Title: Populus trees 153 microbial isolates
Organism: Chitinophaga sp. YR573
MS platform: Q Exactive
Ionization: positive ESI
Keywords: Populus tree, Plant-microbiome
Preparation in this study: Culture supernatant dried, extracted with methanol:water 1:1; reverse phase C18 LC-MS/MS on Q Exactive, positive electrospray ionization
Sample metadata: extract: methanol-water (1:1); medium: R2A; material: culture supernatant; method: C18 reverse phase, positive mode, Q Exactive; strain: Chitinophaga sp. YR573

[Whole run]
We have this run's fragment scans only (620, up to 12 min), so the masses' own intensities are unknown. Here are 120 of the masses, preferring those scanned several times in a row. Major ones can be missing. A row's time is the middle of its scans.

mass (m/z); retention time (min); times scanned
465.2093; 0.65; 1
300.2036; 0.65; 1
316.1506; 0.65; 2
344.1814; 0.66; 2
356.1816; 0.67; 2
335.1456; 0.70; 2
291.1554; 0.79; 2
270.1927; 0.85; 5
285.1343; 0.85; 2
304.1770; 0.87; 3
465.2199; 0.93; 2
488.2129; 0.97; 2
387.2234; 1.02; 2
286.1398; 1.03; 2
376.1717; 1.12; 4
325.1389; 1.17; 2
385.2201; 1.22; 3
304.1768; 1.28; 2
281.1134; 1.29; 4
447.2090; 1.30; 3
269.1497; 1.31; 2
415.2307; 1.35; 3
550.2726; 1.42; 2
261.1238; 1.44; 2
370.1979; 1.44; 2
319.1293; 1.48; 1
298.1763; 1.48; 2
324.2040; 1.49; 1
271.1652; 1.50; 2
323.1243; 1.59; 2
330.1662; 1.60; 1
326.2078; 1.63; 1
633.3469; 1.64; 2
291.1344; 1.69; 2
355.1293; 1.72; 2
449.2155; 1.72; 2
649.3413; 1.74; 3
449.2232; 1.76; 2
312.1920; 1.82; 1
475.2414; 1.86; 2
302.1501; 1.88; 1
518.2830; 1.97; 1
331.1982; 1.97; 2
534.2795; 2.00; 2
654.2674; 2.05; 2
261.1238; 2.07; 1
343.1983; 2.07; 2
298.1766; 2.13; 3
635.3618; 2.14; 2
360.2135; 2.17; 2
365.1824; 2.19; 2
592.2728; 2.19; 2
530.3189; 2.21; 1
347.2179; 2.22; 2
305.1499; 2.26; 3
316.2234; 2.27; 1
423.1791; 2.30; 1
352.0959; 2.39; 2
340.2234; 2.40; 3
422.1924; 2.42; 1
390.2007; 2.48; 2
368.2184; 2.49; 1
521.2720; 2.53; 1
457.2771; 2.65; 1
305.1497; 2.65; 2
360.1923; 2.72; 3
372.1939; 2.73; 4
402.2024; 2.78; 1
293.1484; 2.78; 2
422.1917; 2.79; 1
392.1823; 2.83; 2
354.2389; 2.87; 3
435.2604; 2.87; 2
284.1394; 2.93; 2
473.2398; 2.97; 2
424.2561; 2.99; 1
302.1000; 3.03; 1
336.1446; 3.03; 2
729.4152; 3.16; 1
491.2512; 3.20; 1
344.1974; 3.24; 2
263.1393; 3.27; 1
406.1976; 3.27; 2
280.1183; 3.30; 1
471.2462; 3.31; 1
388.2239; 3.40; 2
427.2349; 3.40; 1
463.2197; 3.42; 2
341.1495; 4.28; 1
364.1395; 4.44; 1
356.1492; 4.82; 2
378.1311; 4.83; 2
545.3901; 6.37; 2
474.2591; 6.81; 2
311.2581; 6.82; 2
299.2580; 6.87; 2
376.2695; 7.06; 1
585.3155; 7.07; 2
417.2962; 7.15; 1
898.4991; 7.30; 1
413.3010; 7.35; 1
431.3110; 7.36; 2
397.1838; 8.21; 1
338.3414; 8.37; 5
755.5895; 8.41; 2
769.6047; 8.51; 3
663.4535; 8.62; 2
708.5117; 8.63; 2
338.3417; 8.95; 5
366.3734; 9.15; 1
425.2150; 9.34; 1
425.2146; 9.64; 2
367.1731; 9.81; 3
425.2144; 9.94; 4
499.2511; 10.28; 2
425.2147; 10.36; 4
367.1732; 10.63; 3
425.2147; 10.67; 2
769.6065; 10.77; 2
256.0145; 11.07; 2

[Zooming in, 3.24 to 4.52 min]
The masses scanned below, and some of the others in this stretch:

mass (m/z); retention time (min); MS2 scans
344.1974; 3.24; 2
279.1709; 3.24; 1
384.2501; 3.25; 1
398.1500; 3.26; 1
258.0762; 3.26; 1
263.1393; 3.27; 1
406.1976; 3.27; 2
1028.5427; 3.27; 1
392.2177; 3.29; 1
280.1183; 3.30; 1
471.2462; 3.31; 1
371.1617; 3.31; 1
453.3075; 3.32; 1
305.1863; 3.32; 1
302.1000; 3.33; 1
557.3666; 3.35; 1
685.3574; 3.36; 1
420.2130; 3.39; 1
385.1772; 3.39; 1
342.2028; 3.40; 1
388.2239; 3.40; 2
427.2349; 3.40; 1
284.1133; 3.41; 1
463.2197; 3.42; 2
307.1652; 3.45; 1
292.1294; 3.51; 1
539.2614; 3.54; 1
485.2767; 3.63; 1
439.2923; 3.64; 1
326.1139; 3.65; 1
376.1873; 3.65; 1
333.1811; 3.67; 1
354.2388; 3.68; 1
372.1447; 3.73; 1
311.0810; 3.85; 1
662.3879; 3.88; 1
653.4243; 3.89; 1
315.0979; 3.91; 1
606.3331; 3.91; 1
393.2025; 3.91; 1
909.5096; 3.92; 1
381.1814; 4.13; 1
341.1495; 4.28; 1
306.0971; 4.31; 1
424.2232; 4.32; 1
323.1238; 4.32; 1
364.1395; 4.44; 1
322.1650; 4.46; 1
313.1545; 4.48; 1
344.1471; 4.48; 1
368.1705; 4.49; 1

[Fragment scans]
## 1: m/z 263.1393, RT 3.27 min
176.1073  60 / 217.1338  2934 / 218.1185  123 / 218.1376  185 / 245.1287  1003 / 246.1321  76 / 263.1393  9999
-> The ion is C14H19N2O3+.
Ranked candidates for C14H18N2O3 [M+H]+: Prolylyphenylalanine, O=C(O)C(Cc1ccccc1)NC(=O)C1CCCN1 0.45; CC1(CO)NC(C(=O)O)CC2c3ccccc3NC21 0.07; something else 0.48
Fragment ions: 217.1338 C13H17N2O+; 218.1185 C13H16NO2+; 245.1287 C14H17N2O2+; 263.1393 C14H19N2O3+ precursor

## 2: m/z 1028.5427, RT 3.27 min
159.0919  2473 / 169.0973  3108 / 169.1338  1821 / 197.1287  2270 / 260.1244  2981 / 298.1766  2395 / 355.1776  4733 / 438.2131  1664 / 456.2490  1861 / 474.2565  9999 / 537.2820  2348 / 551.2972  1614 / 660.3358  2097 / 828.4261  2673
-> By mass alone: 169.1338 C9H17N2O+, 169.0973 C8H13N2O2+, 159.0919 C10H11N2+.

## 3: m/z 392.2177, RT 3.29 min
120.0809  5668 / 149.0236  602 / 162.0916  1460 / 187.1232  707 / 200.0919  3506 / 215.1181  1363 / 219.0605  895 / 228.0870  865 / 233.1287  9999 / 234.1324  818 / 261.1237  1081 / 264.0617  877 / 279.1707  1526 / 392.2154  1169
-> Ion C20H30N3O5+, likely [M+H]+ of C20H29N3O5; structure open.
Fragment ions: 120.0809 C8H10N+; 149.0236 C8H5O3+; 162.0916 C10H12NO+; 187.1232 C12H15N2+; 200.0919 C9H14NO4+; 215.1181 C13H15N2O+; 228.0870 C10H14NO5+; 233.1287 C13H17N2O2+; 261.1237 C14H17N2O3+; 264.0617 C11H10N3O5+; 279.1707 C15H23N2O3+; 392.2154 C20H30N3O5+ precursor

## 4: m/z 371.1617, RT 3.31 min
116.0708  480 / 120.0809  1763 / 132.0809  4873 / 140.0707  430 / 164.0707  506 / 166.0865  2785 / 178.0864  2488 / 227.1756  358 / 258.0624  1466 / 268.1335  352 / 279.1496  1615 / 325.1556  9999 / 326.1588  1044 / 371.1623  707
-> [M+H]+ of C20H22N2O5; a weak lead is O=C(CNC(Cc1ccccc1)C(=O)O)NC(Cc1ccccc1)C(=O)O or something close to it. Likely class: Carboxylic acids and derivatives.
Fragment ions: 116.0708 C5H10NO2+; 120.0809 C8H10N+; 132.0809 C9H10N+; 140.0707 C7H10NO2+; 164.0707 C9H10NO2+; 166.0865 C9H12NO2+; 178.0864 C10H12NO2+; 279.1496 C18H19N2O+; 325.1556 C19H21N2O3+; 371.1623 C20H23N2O5+ precursor

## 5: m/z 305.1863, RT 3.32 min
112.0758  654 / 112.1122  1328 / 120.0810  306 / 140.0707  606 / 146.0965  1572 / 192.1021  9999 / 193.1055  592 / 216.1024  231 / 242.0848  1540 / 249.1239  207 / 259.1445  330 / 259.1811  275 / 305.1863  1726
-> Ion C17H25N2O3+, likely [M+H]+ of C17H24N2O3; structure open. Likely class: Carboxylic acids and derivatives.
Fragment ions: 112.0758 C6H10NO+; 112.1122 C7H14N+; 140.0707 C7H10NO2+; 146.0965 C10H12N+; 192.1021 C11H14NO2+; 305.1863 C17H25N2O3+ precursor

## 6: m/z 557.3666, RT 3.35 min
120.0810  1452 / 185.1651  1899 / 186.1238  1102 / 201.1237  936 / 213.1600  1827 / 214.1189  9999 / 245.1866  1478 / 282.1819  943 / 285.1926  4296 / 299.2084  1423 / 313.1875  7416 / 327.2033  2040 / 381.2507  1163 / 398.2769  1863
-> Ion formula probably C26H49N6O7+.
Fragment ions: 120.0810 C8H10N+; 185.1651 C10H21N2O+; 186.1238 C8H16N3O2+; 201.1237 C9H17N2O3+; 213.1600 C11H21N2O2+; 214.1189 C9H16N3O3+; 245.1866 C12H25N2O3+; 282.1819 C14H24N3O3+; 285.1926 C13H25N4O3+; 299.2084 C14H27N4O3+; 313.1875 C14H25N4O4+; 327.2033 C15H27N4O4+; 381.2507 C19H33N4O4+; 398.2769 C19H36N5O4+

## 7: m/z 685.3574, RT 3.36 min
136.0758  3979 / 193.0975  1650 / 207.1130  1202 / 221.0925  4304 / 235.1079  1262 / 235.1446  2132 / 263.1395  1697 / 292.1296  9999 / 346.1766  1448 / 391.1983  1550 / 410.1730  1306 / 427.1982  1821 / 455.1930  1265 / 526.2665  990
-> Ion formula probably C34H49N6O9+.
Fragment ions: 136.0758 C8H10NO+; 193.0975 C10H13N2O2+; 207.1130 C11H15N2O2+; 221.0925 C11H13N2O3+; 235.1079 C12H15N2O3+; 235.1446 C13H19N2O2+; 263.1395 C14H19N2O3+; 292.1296 C14H18N3O4+; 346.1766 C18H24N3O4+; 455.1930 C23H27N4O6+; 526.2665 C27H36N5O6+

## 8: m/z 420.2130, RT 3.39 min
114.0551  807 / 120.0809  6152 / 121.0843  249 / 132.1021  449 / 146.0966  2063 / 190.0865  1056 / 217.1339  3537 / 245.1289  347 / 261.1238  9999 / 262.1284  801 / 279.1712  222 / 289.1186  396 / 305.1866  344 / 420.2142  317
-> Ion C21H30N3O6+, likely [M+H]+ of C21H29N3O6; structure open.
Fragment ions: 114.0551 C5H8NO2+; 120.0809 C8H10N+; 132.1021 C6H14NO2+; 146.0966 C10H12N+; 190.0865 C11H12NO2+; 217.1339 C13H17N2O+; 261.1238 C14H17N2O3+; 420.2142 C21H30N3O6+ precursor

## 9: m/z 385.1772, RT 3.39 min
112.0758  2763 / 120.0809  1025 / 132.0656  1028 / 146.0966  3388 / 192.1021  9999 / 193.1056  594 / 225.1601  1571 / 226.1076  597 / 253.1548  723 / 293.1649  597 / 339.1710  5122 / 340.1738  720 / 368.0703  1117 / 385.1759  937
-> Ion C21H25N2O5+, likely [M+H]+ of C21H24N2O5; structure open. Likely class: Carboxylic acids and derivatives.
Ranked candidates for C21H24N2O5 [M+H]+: CC(NC(Cc1ccccc1)C(=O)O)C(=O)NC(Cc1ccccc1)C(=O)O (in silico) 0.16; CC(NC(Cc1ccccc1)C(=O)NC(Cc1ccccc1)C(=O)O)C(=O)O (in silico) 0.03; something else 0.81
Fragment ions: 112.0758 C6H10NO+; 120.0809 C8H10N+; 132.0656 C5H10NO3+; 146.0966 C10H12N+; 192.1021 C11H14NO2+; 226.1076 C11H16NO4+; 253.1548 C13H21N2O3+; 293.1649 C19H21N2O+; 339.1710 C20H23N2O3+; 385.1759 C21H25N2O5+ precursor

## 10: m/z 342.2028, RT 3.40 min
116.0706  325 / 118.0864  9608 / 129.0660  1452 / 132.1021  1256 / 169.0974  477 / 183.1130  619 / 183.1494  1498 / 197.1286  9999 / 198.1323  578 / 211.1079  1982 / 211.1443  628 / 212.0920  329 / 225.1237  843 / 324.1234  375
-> Ion C16H28N3O5+, likely [M+H]+ of C16H27N3O5; structure open.
Fragment ions: 118.0864 C5H12NO2+; 129.0660 C5H9N2O2+; 132.1021 C6H14NO2+; 169.0974 C8H13N2O2+; 183.1130 C9H15N2O2+; 183.1494 C10H19N2O+; 197.1286 C10H17N2O2+; 211.1079 C10H15N2O3+; 211.1443 C11H19N2O2+; 225.1237 C11H17N2O3+

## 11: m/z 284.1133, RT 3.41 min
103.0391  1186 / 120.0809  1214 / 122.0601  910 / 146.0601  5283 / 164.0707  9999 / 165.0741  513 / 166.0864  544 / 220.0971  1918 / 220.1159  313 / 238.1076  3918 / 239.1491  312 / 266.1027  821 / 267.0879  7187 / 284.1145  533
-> Ion C13H18NO6+, likely [M+H]+ of C13H17NO6; structure open.
Fragment ions: 103.0391 C4H7O3+; 120.0809 C8H10N+; 122.0601 C7H8NO+; 146.0601 C9H8NO+; 164.0707 C9H10NO2+; 166.0864 C9H12NO2+; 220.0971 C12H14NO3+; 238.1076 C12H16NO4+; 266.1027 C13H16NO5+; 284.1145 C13H18NO6+ precursor

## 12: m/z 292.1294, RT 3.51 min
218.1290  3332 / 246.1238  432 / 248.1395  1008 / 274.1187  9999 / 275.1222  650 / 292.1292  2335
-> Ion formula probably C14H18N3O4+. May be an in-source fragment.
Fragment ions: 218.1290 C12H16N3O+; 246.1238 C13H16N3O2+; 248.1395 C13H18N3O2+; 274.1187 C14H16N3O3+; 292.1292 C14H18N3O4+ precursor

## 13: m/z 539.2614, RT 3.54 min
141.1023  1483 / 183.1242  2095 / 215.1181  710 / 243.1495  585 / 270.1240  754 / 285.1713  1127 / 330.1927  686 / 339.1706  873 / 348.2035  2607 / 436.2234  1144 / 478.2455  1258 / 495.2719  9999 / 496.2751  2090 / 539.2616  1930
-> Ion C27H35N6O6+, likely [M+H]+ of C27H34N6O6; structure open.
Fragment ions: 141.1023 C7H13N2O+; 183.1242 C8H15N4O+; 215.1181 C13H15N2O+; 243.1495 C15H19N2O+; 270.1240 C15H16N3O2+; 285.1713 C16H21N4O+; 339.1706 C20H23N2O3+; 348.2035 C17H26N5O3+; 436.2234 C25H30N3O4+; 478.2455 C26H32N5O4+; 495.2719 C26H35N6O4+; 539.2616 C27H35N6O6+ precursor

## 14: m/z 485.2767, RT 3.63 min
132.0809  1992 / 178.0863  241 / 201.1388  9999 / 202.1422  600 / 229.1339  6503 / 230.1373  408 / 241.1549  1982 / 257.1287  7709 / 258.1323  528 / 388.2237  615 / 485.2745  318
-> Ion C26H37N4O5+, likely [M+H]+ of C26H36N4O5; structure open. Likely class: Carboxylic acids and derivatives.
Fragment ions: 132.0809 C9H10N+; 201.1388 C13H17N2+; 229.1339 C14H17N2O+; 241.1549 C12H21N2O3+; 257.1287 C15H17N2O2+; 388.2237 C21H30N3O4+; 485.2745 C26H37N4O5+ precursor

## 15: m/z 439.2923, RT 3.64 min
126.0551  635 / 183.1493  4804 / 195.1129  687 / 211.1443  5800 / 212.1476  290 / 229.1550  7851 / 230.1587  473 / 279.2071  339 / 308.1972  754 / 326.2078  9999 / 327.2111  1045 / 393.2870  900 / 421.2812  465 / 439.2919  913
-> Ion C22H39N4O5+, likely [M+H]+ of C22H38N4O5; structure open. Likely class: Polypeptides.
Ranked candidates for C22H38N4O5 [M+H]+: CC(C)CC(N)C(=O)N1CCCC1C(=O)N1CCCC1C(=O)NC(CC(C)C)C(=O)O 0.09; CCC(C)C(N)C(=O)N1CCCC1C(=O)N1CCCC1C(=O)NC(CC(C)C)C(=O)O (in silico) 0.07; CCC(C)C(NC(=O)C1CCCN1C(=O)C1CCCN1C(=O)C(N)CC(C)C)C(=O)O (in silico) 0.04; CCC(C)C(N)C(=O)N1CCCC1C(=O)N1CCCC1C(=O)NC(C(=O)O)C(C)CC (in silico) 0.04; something else 0.76
Fragment ions: 126.0551 C6H8NO2+; 183.1493 C10H19N2O+; 195.1129 C10H15N2O2+; 211.1443 C11H19N2O2+; 229.1550 C11H21N2O3+; 308.1972 C16H26N3O3+; 326.2078 C16H28N3O4+; 393.2870 C21H37N4O3+; 421.2812 C22H37N4O4+; 439.2919 C22H39N4O5+ precursor

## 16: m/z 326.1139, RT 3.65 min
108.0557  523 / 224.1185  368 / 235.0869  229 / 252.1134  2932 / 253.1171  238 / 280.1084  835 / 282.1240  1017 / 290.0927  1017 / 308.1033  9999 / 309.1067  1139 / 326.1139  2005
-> Ion C17H16N3O4+, likely [M+H]+ of C17H15N3O4; structure open.
Fragment ions: 108.0557 C5H6N3+; 252.1134 C15H14N3O+; 280.1084 C16H14N3O2+; 282.1240 C16H16N3O2+; 290.0927 C17H12N3O2+; 308.1033 C17H14N3O3+; 326.1139 C17H16N3O4+ precursor

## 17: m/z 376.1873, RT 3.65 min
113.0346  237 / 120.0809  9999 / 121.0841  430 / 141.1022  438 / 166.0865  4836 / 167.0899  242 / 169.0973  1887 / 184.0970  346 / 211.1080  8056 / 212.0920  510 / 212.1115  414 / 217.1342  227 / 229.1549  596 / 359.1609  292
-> The ion is C19H26N3O5+.
Fragment ions: 120.0809 C8H10N+; 141.1022 C7H13N2O+; 166.0865 C9H12NO2+; 169.0973 C8H13N2O2+; 211.1080 C10H15N2O3+; 212.0920 C10H14NO4+; 229.1549 C11H21N2O3+

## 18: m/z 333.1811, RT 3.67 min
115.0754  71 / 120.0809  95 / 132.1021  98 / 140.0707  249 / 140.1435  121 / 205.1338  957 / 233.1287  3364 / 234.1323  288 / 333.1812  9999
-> Ion formula probably C18H25N2O4+.
Fragment ions: 140.0707 C7H10NO2+; 205.1338 C12H17N2O+; 233.1287 C13H17N2O2+; 333.1812 C18H25N2O4+ precursor

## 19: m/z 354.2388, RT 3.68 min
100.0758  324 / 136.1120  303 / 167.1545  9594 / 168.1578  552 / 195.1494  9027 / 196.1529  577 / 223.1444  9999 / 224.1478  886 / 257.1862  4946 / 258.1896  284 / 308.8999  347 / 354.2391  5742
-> Ion C18H32N3O4+, likely [M+H]+ of C18H31N3O4; structure open. Likely class: Carboxylic acids and derivatives.
Fragment ions: 167.1545 C10H19N2+; 195.1494 C11H19N2O+; 223.1444 C12H19N2O2+; 257.1862 C13H25N2O3+; 354.2391 C18H32N3O4+ precursor

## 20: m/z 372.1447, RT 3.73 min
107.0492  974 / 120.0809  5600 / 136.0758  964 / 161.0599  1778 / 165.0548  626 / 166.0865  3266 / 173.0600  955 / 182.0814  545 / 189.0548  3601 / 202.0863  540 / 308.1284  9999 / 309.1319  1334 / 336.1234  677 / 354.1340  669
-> Ion C20H22NO6+, likely [M+H]+ of C20H21NO6; structure open. Likely class: Carboxylic acids and derivatives.
Fragment ions: 107.0492 C7H7O+; 120.0809 C8H10N+; 136.0758 C8H10NO+; 161.0599 C10H9O2+; 165.0548 C9H9O3+; 166.0865 C9H12NO2+; 173.0600 C11H9O2+; 182.0814 C9H12NO3+; 189.0548 C11H9O3+; 202.0863 C12H12NO2+; 308.1284 C19H18NO3+; 336.1234 C20H18NO4+; 354.1340 C20H20NO5+

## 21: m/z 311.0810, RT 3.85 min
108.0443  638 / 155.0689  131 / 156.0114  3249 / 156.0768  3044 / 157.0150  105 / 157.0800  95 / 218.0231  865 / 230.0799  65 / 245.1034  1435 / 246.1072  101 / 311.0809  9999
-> Putatively Sulfadimethoxine (C12H14N4O4S, [M+H]+): n1c(OC)cc(NS(=O)(=O)c2ccc(N)cc2)nc1OC.
Fragment ions: 108.0443 C6H6NO+; 156.0114 C6H6NO2S+; 156.0768 C6H10N3O2+; 218.0231 C6H8N3O4S+; 245.1034 C12H13N4O2+; 311.0809 C12H15N4O4S+ precursor

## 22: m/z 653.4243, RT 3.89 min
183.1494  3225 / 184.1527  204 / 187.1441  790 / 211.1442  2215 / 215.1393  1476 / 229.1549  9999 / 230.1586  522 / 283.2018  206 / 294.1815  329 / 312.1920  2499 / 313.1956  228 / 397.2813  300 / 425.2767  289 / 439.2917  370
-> Not annotated.

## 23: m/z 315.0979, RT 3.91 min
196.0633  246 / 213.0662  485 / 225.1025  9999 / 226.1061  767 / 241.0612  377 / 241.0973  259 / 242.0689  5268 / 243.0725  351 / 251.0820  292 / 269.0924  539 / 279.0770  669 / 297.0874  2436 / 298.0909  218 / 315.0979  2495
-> Ion C16H15N2O5+, likely [M+H]+ of C16H14N2O5; structure open.
Fragment ions: 213.0662 C12H9N2O2+; 225.1025 C14H13N2O+; 242.0689 C13H10N2O3+•; 269.0924 C15H13N2O3+; 279.0770 C16H11N2O3+; 297.0874 C16H13N2O4+; 315.0979 C16H15N2O5+ precursor

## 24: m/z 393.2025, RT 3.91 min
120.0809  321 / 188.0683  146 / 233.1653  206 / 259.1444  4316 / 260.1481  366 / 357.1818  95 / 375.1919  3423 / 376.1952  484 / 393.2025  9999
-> Ion C20H29N2O6+, likely [M+H]+ of C20H28N2O6; structure open.
Ranked candidates for C20H28N2O6 [M+H]+: Hunanamycin A, Cc1cc2c3c(c1C)C(C)(C)CCn3c(=O)c(=O)n2CC(O)C(O)C(O)CO 0.49; Cc1cc2nc(OCC(O)C(O)C(O)CO)c(=O)n3c2c(c1C)C(C)(C)CC3 0.17; something else 0.34
Fragment ions: 120.0809 C8H10N+; 233.1653 C14H21N2O+; 259.1444 C15H19N2O2+; 375.1919 C20H27N2O5+; 393.2025 C20H29N2O6+ precursor

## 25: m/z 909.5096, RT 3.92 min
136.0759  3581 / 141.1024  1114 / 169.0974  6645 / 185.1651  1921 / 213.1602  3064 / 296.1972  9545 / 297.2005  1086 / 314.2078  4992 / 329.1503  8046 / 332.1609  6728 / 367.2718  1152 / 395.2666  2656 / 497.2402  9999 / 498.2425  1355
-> By mass alone: 169.0974 C8H13N2O2+, 141.1024 C7H13N2O+, 136.0759 C8H10NO+.

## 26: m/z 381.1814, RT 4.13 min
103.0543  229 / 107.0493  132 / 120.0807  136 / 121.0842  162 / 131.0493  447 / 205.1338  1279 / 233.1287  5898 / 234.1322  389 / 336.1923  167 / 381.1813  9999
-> Tentative formulas, best first: C22H25N2O4+ 0.88. Top candidate: [M+H]+ of C22H24N2O4. Assuming C22H25N2O4+: fragment formulas: 233.1287 C13H17N2O2+, 205.1338 C12H17N2O+, 131.0493 C9H7O+.

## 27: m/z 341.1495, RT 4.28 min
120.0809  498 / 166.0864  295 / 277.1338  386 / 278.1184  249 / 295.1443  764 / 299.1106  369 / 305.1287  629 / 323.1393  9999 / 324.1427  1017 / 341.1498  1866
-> Ion C19H21N2O4+, likely [M+H]+ of C19H20N2O4; structure open.
Ranked candidates for C19H20N2O4 [M+H]+: Nonocarboline C, CC(C)(O)CCCC(=O)c1nc(C(=O)O)cc2c1[nH]c1ccccc12 0.07; Nonocarboline D, CC(O)CCCCC(=O)c1nc(C(=O)O)cc2c1[nH]c1ccccc12 0.07; something else 0.86
Fragment ions: 120.0809 C8H10N+; 295.1443 C18H19N2O2+; 305.1287 C19H17N2O2+; 323.1393 C19H19N2O3+; 341.1498 C19H21N2O4+ precursor

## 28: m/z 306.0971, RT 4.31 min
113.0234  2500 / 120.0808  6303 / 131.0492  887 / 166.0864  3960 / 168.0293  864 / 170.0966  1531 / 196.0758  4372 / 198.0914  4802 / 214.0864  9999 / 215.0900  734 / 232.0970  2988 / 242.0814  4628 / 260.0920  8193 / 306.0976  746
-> The ion is C15H16NO6+. Likely class: Carboxylic acids and derivatives.
Fragment ions: 113.0234 C5H5O3+; 120.0808 C8H10N+; 131.0492 C9H7O+; 166.0864 C9H12NO2+; 168.0293 C7H6NO4+; 170.0966 C12H12N+; 196.0758 C13H10NO+; 198.0914 C13H12NO+; 214.0864 C13H12NO2+; 232.0970 C13H14NO3+; 242.0814 C14H12NO3+; 260.0920 C14H14NO4+; 306.0976 C15H16NO6+ precursor

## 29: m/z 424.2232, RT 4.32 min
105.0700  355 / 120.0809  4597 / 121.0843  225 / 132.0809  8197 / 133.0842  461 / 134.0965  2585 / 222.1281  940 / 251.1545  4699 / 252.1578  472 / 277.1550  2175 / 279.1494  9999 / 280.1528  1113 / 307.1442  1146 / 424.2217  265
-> Ion C24H30N3O4+, likely [M+H]+ of C24H29N3O4; structure open.
Fragment ions: 120.0809 C8H10N+; 132.0809 C9H10N+; 134.0965 C9H12N+; 222.1281 C16H16N+; 251.1545 C17H19N2+; 277.1550 C15H21N2O3+; 279.1494 C18H19N2O+; 307.1442 C19H19N2O2+; 424.2217 C24H30N3O4+ precursor

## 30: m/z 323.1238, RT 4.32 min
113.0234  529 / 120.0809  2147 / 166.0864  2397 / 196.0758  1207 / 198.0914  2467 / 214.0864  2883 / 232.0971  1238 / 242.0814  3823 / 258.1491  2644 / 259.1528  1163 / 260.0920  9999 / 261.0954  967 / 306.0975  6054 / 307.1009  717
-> Ion C15H19N2O6+, likely [M+NH4]+ of C15H15NO6; structure open. Likely class: Carboxylic acids and derivatives.
Fragment ions: 113.0234 C5H5O3+; 120.0809 C8H10N+; 166.0864 C9H12NO2+; 196.0758 C13H10NO+; 198.0914 C13H12NO+; 214.0864 C13H12NO2+; 232.0971 C13H14NO3+; 242.0814 C14H12NO3+; 260.0920 C14H14NO4+; 306.0975 C15H16NO6+

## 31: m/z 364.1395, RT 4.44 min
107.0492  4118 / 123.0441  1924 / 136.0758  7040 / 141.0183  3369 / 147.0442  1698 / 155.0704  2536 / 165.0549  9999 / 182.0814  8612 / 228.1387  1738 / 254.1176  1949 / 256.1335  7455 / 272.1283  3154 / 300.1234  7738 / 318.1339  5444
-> The ion is C18H22NO7+.
Fragment ions: 107.0492 C7H7O+; 123.0441 C7H7O2+; 136.0758 C8H10NO+; 141.0183 C6H5O4+; 147.0442 C9H7O2+; 155.0704 C8H11O3+; 165.0549 C9H9O3+; 182.0814 C9H12NO3+; 228.1387 C15H18NO+; 254.1176 C16H16NO2+; 256.1335 C16H18NO2+; 272.1283 C16H18NO3+; 300.1234 C17H18NO4+; 318.1339 C17H20NO5+

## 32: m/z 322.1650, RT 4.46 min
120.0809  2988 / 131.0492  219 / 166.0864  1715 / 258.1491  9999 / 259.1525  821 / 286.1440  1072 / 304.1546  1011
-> Ion C17H24NO5+, likely [M+H]+ of C17H23NO5; structure open.
Fragment ions: 120.0809 C8H10N+; 166.0864 C9H12NO2+; 258.1491 C16H20NO2+; 286.1440 C17H20NO3+; 304.1546 C17H22NO4+

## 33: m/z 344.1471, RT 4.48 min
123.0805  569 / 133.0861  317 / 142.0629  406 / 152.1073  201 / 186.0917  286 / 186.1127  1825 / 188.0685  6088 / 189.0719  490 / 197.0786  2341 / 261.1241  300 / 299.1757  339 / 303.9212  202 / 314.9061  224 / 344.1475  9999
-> Comes out with scan 32, and the two masses fit one molecule, C17H23NO5, as [M+H]+ there and [M+Na]+ here. So this ion is probably C17H23NNaO5+.
Fragment ions: 123.0805 C8H11O+; 142.0629 C8H9NNa+; 186.0917 C12H12NO+; 186.1127 C9H16NO3+; 188.0685 C9H11NNaO2+; 197.0786 C8H14NaO4+; 344.1475 C17H23NNaO5+ precursor

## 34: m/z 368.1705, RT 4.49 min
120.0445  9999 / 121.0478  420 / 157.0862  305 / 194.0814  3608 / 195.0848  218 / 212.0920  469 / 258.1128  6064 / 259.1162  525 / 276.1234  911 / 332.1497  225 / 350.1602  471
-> Ion C18H26NO7+, likely [M+H]+ of C18H25NO7; structure open.
Ranked candidates for C18H25NO7 [M+H]+: O=C(O)CCCCCCC(=O)Nc1ccccc1C(=O)OCC(O)CO (in silico) 0.14; something else 0.86
Fragment ions: 120.0445 C7H6NO+; 194.0814 C10H12NO3+; 212.0920 C10H14NO4+; 258.1128 C15H16NO3+; 276.1234 C15H18NO4+; 350.1602 C18H24NO6+

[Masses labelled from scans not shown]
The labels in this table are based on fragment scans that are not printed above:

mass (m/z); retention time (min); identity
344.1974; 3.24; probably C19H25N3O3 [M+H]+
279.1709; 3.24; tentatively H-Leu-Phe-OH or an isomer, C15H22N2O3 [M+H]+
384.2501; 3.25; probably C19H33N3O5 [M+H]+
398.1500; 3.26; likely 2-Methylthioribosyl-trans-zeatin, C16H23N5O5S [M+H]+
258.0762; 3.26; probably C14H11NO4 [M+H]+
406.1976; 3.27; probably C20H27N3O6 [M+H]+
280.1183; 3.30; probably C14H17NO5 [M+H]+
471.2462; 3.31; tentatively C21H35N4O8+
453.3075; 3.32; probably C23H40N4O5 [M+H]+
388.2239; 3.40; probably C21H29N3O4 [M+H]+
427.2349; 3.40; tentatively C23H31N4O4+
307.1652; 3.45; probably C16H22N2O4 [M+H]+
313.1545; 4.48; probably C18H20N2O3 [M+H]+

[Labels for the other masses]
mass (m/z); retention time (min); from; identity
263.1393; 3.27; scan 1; C14H19N2O3+
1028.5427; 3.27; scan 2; not assigned
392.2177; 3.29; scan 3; probably C20H29N3O5 [M+H]+
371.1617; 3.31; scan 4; tentatively O=C(CNC(Cc1ccccc1)C(=O)O)NC(Cc1ccccc1)C(=O)O or an isomer, C20H22N2O5 [M+H]+
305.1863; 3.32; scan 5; probably C17H24N2O3 [M+H]+
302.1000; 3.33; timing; probably [M+Na]+ of the molecule that gives 280.1183 (C14H17NO5)
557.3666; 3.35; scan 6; tentatively C26H49N6O7+
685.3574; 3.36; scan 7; tentatively C34H49N6O9+
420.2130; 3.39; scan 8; probably C21H29N3O6 [M+H]+
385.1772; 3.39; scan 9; probably C21H24N2O5 [M+H]+
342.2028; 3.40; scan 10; probably C16H27N3O5 [M+H]+
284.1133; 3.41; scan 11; probably C13H17NO6 [M+H]+
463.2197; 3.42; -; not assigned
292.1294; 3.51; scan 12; tentatively C14H18N3O4+
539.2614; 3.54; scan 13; probably C27H34N6O6 [M+H]+
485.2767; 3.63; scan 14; probably C26H36N4O5 [M+H]+
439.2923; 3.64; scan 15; probably C22H38N4O5 [M+H]+
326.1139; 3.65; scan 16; probably C17H15N3O4 [M+H]+
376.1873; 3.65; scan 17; C19H26N3O5+
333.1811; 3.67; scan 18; tentatively C18H25N2O4+
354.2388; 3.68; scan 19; probably C18H31N3O4 [M+H]+
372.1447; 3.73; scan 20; probably C20H21NO6 [M+H]+
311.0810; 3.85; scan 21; putatively Sulfadimethoxine, C12H14N4O4S [M+H]+, often an added standard
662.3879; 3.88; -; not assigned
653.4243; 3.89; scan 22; not assigned
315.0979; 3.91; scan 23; probably C16H14N2O5 [M+H]+
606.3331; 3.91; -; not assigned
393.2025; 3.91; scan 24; probably C20H28N2O6 [M+H]+
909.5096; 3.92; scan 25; not assigned
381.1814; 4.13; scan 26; not assigned
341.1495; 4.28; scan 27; probably C19H20N2O4 [M+H]+
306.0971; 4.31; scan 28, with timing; probably [M+H]+ of the molecule that gives 323.1238 (C15H15NO6)
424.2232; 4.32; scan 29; probably C24H29N3O4 [M+H]+
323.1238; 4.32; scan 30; probably C15H15NO6 [M+NH4]+
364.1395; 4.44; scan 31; C18H22NO7+
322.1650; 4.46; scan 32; probably C17H23NO5 [M+H]+
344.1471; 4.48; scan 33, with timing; probably [M+Na]+ of the molecule that gives 322.1650 (C17H23NO5)
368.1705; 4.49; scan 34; probably C18H25NO7 [M+H]+

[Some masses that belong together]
- At 3.30 min, 2 masses probably come from one molecule, C14H17NO5: 280.1183 [M+H]+ and 302.1000 [M+Na]+.
- At 4.32 min, 2 masses probably come from one molecule, C15H15NO6: 323.1238 [M+NH4]+ and 306.0971 [M+H]+.
- At 4.46 min, 2 masses probably come from one molecule, C17H23NO5: 322.1650 [M+H]+ and 344.1471 [M+Na]+.